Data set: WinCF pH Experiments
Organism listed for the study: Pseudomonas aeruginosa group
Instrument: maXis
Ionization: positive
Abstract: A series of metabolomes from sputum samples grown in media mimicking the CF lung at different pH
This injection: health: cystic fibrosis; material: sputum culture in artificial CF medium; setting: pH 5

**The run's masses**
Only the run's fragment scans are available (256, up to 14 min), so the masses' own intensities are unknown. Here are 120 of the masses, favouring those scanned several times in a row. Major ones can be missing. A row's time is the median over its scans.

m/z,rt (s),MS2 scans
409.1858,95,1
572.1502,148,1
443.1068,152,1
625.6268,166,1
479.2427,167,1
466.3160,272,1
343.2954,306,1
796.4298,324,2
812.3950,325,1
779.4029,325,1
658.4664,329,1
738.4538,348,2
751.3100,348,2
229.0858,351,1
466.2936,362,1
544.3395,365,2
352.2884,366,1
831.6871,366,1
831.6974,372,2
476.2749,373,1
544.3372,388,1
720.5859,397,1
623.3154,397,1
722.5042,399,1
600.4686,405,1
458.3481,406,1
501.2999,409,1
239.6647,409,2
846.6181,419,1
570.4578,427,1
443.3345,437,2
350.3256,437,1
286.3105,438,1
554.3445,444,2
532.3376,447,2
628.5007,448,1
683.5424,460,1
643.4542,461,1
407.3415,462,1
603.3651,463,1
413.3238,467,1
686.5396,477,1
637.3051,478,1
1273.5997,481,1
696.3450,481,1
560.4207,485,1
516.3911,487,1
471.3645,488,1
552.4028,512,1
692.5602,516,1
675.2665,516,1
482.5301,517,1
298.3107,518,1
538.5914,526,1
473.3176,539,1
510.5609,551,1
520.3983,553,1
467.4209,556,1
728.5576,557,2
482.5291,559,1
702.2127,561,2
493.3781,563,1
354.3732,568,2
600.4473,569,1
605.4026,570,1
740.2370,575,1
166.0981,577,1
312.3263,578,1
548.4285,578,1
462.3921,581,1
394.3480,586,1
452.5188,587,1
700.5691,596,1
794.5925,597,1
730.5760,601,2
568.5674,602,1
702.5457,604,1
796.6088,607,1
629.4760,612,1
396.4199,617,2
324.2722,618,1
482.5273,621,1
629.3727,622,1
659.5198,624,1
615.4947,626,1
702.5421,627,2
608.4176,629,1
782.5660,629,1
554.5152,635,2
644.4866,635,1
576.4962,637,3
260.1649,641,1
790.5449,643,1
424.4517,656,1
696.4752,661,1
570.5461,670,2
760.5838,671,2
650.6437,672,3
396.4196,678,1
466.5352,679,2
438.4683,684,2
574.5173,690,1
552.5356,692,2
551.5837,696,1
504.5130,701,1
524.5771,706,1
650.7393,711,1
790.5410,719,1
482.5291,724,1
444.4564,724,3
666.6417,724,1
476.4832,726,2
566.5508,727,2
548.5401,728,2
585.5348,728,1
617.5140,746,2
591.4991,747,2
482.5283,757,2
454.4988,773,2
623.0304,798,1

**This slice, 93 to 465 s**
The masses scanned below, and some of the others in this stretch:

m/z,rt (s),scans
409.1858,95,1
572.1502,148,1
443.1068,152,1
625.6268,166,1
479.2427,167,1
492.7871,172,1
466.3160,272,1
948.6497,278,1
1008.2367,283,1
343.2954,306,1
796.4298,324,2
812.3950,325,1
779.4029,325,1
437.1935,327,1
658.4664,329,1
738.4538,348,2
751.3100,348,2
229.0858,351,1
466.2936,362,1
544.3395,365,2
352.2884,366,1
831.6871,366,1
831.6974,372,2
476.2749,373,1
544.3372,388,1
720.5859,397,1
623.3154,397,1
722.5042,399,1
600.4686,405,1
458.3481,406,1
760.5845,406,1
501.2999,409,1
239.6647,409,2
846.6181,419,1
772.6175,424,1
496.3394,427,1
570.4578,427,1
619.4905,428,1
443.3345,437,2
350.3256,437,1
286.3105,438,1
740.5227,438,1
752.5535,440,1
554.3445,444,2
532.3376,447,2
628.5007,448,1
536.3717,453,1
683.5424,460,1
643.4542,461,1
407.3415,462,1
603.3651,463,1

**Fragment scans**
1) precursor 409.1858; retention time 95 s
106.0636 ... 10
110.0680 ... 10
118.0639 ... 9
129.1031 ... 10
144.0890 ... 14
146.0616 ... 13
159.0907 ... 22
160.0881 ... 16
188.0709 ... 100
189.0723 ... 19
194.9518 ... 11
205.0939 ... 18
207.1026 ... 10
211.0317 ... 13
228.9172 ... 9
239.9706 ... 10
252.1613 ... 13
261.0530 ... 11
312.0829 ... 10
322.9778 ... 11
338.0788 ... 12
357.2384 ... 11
Assigned ions: 205.0939 C6H13N4O4+, 188.0709 C11H10NO2+, 159.0907 C10H11N2+. Best ion formula, uncertain: C22H25N4O4+. Confidence 0.63.

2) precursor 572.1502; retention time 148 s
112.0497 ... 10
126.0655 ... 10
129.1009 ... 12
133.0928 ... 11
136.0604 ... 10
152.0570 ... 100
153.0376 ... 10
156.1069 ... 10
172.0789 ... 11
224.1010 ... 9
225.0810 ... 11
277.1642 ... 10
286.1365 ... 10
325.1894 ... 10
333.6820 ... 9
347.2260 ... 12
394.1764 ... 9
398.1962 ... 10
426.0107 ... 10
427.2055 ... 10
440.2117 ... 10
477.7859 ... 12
Best ion formula, uncertain: C20H27N7O11P+. A better scan would help confirm this. Confidence 0.75.
Structure candidates for C20H26N7O11P [M+H]+, most likely first: Cc1cn(C2CC(OP(=O)(O)OCC3OC(n4cnc5c(=O)[nH]c(N)nc54)CC3O)C(CO)O2)c(=O)[nH]c1=O 0.24; Cc1cn(C2CC(CO)C(OP(=O)(O)OCC3OC(n4cnc5c(=O)[nH]c(N)nc54)CC3O)O2)c(=O)[nH]c1=O 0.04; Cc1c2n(c(=O)[nH]c1=O)COC(CO)(COP(=O)(O)OC1CC(n3cnc4c(=O)[nH]c(N)nc43)OC1CO)C2 0.03; something else 0.69

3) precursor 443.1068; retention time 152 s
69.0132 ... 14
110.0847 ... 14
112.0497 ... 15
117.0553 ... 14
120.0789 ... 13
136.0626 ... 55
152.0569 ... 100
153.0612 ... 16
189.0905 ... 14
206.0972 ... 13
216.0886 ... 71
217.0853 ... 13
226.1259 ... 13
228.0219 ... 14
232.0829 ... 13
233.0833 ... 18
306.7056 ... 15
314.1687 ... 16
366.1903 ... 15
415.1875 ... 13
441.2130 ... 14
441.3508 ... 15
Low-mass fragments fit 117.0553 C5H9O3+, 112.0497 C4H6N3O+.

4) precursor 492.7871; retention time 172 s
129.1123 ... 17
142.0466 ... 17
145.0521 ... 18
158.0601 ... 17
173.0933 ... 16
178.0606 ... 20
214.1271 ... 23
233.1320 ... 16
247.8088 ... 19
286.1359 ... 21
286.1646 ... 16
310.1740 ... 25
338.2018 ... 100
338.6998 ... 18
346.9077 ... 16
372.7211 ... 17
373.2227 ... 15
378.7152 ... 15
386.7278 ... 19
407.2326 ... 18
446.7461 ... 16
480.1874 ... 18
Mass differences fit C2H6O to 446.7461. Low-mass fragments fit 129.1123 C5H13N4+.

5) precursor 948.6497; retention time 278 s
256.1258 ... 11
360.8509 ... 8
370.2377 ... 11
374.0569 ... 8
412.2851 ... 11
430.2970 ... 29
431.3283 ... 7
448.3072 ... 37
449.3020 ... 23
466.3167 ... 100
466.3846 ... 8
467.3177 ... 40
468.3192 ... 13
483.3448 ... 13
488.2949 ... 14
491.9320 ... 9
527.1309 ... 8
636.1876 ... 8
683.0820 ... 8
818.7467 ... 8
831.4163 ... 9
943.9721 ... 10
Ion formula C52H90N3O12+; adduct and structure open. This ion alone may not settle the call. Confidence 0.96.

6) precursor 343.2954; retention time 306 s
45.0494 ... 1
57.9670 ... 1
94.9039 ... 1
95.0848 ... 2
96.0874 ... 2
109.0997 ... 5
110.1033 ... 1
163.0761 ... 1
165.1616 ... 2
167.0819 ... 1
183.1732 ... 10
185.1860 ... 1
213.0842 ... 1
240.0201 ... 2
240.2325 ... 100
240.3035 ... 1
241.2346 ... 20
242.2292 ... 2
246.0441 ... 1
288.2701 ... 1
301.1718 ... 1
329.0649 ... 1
Ion formula C19H39N2O3+; adduct and structure open. Confidence 1.00. Class: Carboxylic acids and derivatives.

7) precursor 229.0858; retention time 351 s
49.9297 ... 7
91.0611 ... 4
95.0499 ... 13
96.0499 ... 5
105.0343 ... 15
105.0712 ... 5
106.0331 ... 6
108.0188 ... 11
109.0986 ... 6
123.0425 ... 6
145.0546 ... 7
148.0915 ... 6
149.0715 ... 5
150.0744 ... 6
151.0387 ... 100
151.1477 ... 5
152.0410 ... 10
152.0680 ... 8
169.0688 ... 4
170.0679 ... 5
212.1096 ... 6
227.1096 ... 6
Fragments: 151.0387 C8H7O3+, 105.0343 C7H5O+, 95.0499 C6H7O+. C14H13O3+; most likely C14H12O3 as [M+H]+. No structure assigned. Confidence 0.91. Class: Benzene and substituted derivatives.
Structure candidates for C14H12O3 [M+H]+, most likely first: oxybenzone, COc1ccc(C(=O)c2ccccc2)c(O)c1 0.33; something else 0.67

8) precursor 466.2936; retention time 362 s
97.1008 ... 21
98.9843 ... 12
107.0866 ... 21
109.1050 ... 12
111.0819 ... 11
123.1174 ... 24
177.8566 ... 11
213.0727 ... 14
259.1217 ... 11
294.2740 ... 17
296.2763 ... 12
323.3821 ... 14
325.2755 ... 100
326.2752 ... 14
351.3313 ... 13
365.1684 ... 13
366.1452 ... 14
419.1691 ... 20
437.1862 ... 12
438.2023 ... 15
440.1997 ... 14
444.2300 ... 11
Mass differences fit C2H8NO4P to 325.2755. Best ion formula, uncertain: C22H45NO7P+.

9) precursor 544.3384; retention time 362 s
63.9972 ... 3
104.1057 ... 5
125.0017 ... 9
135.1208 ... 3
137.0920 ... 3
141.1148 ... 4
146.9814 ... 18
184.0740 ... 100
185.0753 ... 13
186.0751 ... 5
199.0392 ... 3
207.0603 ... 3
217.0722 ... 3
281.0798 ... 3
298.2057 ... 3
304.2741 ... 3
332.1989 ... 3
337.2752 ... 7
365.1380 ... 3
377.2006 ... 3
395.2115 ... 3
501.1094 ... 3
C28H51NO7P+; most likely C28H50NO7P as [M+H]+. No structure assigned. Confidence 0.88. Class: Glycerophospholipids.

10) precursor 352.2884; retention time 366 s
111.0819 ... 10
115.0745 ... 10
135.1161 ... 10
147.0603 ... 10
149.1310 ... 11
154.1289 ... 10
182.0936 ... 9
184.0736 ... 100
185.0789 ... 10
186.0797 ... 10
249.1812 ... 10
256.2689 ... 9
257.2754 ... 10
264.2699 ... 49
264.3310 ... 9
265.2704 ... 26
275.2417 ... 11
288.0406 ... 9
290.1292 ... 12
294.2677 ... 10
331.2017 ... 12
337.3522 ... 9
Low-mass fragments fit 135.1161 C10H15+.

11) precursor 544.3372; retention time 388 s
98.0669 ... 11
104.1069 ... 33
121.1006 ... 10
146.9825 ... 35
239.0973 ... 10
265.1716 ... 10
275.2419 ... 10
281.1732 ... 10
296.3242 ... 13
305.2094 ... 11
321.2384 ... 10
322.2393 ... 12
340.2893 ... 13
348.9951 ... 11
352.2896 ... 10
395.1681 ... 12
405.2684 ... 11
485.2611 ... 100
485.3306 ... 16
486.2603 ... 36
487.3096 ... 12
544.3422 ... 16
Lipid LPC 18:1 (C26H52NO7P, [M+Na]+); chains and positions are not fixed. Confidence 0.92.

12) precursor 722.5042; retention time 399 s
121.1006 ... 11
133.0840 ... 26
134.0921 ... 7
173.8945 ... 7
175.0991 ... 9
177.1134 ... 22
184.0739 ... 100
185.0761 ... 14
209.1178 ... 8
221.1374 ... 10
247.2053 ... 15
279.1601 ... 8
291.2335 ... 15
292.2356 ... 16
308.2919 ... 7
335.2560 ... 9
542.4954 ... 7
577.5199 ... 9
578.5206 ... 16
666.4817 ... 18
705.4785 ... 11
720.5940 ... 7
Mass differences fit NH3 to 705.4785. Low-mass fragments fit 121.1006 C9H13+.

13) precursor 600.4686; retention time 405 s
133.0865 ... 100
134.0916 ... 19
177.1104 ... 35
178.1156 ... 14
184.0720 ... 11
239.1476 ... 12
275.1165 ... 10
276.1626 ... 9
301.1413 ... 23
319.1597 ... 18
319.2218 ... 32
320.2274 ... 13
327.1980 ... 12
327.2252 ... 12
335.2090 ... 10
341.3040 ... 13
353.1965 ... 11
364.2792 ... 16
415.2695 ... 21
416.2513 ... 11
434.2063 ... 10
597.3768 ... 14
Assigned product ions: 416.2513 C17H38NO10+, 239.1476 C10H23O6+, 133.0865 C6H13O3+. [M+NH4]+ of C30H62O10; a weak lead is Polidocanol, CCCCCCCCCCCCOCCOCCOCCOCCOCCOCCOCCOCCOCCO or something close to it.

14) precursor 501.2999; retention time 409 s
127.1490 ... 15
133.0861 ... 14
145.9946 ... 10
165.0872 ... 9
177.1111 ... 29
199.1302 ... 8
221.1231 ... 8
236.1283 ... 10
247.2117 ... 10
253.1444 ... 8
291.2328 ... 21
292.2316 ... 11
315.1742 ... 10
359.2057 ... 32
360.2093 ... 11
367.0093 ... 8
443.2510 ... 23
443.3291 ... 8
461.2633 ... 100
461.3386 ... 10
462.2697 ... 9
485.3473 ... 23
Low-mass fragments fit 133.0861 C6H13O3+, 127.1490 C9H19+.

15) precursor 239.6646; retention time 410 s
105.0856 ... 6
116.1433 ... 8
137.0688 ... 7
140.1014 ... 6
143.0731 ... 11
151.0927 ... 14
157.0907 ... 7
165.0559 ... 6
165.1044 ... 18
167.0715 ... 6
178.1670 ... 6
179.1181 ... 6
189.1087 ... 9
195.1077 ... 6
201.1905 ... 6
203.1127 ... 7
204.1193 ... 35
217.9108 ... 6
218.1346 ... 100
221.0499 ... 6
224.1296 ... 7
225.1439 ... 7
Not annotated.

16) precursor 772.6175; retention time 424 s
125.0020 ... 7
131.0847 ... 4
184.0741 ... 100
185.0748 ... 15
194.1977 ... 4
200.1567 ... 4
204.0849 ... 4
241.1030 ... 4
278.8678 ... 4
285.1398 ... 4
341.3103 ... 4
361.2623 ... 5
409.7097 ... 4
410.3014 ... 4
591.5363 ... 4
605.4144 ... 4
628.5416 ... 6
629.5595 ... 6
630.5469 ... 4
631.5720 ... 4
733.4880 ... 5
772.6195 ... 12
[M+H]+ of PC O-36:2, C44H86NO7P (rule-based lipid annotation).

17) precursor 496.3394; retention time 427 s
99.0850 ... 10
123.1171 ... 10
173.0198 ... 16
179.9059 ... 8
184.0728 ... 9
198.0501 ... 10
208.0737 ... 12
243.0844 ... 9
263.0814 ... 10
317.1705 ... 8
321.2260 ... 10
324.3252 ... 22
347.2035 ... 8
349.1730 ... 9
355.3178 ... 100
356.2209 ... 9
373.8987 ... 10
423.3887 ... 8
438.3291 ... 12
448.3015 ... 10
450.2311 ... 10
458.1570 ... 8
Mass differences fit C2H8NO4P to 355.3178. Best ion formula, uncertain: C24H51NO7P+. A better scan would help confirm this.

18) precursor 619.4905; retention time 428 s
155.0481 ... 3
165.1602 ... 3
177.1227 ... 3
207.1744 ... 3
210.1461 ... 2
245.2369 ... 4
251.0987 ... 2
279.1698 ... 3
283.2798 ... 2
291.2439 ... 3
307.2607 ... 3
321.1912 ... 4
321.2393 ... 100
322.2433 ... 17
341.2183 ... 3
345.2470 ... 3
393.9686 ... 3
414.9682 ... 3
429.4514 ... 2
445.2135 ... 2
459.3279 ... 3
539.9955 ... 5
Best ion formula, uncertain: C36H68NaO6+. Confidence 0.82.

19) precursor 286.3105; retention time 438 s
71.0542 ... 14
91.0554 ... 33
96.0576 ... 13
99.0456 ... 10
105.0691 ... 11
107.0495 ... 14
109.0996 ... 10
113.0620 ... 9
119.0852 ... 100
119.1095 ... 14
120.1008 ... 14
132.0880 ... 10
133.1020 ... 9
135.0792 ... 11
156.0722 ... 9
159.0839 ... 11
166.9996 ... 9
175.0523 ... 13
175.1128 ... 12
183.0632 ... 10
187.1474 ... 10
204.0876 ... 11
Best ion formula, uncertain: C18H40NO+.

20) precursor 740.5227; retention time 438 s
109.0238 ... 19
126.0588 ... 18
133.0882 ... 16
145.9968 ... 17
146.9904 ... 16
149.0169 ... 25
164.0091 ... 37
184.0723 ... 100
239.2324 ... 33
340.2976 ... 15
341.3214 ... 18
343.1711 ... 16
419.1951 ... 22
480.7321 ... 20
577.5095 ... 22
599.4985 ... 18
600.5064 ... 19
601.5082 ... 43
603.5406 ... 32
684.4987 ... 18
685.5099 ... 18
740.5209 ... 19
Assigned ions: 684.4987 C38H71NO7P+, 184.0723 C5H15NO4P+. Best ion formula, uncertain: C41H75NO8P+. Confidence 0.85. Class: Glycerophospholipids.

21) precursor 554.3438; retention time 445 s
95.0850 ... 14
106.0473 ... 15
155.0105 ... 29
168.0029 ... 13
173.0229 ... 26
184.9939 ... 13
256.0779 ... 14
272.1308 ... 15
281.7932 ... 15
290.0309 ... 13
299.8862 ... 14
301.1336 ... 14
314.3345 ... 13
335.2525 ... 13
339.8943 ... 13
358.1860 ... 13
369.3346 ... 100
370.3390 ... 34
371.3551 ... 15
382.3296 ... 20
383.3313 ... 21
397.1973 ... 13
Best ion formula, uncertain: C26H53NO9P+.

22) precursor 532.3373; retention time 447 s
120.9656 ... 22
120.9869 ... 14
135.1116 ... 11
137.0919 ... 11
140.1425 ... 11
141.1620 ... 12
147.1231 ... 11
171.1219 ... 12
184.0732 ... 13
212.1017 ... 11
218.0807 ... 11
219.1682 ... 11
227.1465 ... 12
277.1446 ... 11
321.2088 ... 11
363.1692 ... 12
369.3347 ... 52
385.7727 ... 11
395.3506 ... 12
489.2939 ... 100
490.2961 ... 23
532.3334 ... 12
Probably LPE 20:0, C25H52NO7P, as [M+Na]+. Confidence 0.75.

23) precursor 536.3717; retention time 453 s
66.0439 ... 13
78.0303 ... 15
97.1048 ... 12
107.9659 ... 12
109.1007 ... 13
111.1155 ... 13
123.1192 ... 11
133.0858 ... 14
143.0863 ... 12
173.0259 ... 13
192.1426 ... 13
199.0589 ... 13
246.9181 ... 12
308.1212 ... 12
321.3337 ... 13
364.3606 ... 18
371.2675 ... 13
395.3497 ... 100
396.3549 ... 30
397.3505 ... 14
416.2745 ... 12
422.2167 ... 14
Mass differences fit C2H8NO4P to 395.3497. Best ion formula, uncertain: C27H55NO7P+.

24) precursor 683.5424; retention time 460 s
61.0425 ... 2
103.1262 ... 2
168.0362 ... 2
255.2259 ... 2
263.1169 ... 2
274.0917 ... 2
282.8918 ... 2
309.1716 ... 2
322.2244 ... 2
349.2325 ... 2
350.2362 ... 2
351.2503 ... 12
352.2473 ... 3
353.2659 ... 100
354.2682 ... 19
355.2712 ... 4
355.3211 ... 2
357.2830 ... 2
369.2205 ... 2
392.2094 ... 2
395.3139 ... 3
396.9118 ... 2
Ion formula C38H76NaO8+; adduct and structure open. Confidence 0.92.

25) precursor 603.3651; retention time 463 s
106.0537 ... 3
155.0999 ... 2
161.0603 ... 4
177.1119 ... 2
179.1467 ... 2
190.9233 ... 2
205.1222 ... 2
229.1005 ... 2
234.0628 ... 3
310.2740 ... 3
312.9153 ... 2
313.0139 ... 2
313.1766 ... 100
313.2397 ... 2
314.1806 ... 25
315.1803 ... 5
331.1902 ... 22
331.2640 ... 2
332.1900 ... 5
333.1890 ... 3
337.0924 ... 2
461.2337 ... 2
Peaks explained: 331.1902 C20H27O4+, 313.1766 C18H26NaO3+. Ion formula C36H52NaO6+; adduct and structure open. Confidence 0.99.

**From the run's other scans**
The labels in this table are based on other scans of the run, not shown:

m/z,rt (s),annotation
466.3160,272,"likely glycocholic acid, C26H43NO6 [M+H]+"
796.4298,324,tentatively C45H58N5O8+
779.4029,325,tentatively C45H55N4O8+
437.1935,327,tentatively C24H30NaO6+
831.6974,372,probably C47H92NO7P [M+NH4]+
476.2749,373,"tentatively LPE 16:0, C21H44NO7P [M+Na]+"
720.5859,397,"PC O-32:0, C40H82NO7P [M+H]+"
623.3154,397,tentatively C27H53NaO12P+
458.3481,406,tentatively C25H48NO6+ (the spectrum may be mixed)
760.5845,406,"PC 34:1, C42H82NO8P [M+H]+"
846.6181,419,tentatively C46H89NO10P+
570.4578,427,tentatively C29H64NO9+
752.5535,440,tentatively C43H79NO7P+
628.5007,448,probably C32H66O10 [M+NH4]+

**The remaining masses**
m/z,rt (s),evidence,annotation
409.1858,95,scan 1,tentatively C22H25N4O4+
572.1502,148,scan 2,tentatively C20H27N7O11P+
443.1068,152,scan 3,unlabelled
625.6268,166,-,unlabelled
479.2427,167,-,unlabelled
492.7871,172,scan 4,unlabelled
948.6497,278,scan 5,probably C52H90N3O12+
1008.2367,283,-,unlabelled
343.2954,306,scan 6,C19H39N2O3+
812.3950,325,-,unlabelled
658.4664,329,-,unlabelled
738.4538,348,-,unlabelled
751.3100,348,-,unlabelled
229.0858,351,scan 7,probably C14H12O3 [M+H]+
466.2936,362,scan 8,tentatively C22H45NO7P+
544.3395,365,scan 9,probably C28H50NO7P [M+H]+
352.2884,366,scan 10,unlabelled
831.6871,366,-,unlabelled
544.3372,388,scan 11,"LPC 18:1, C26H52NO7P [M+Na]+"
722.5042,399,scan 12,unlabelled
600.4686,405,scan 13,"tentatively Polidocanol or an isomer, C30H62O10 [M+NH4]+, usually a lab contaminant"
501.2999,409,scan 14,unlabelled
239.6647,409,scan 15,unlabelled
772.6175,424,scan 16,"PC O-36:2, C44H86NO7P [M+H]+"
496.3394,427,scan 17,tentatively C24H51NO7P+
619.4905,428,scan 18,tentatively C36H68NaO6+
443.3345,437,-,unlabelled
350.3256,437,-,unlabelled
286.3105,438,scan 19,tentatively C18H40NO+
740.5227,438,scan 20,tentatively C41H75NO8P+
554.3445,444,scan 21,tentatively C26H53NO9P+
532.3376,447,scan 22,"likely LPE 20:0, C25H52NO7P [M+Na]+"
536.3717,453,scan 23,tentatively C27H55NO7P+
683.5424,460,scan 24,C38H76NaO8+
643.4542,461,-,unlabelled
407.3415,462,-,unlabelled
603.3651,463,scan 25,C36H52NaO6+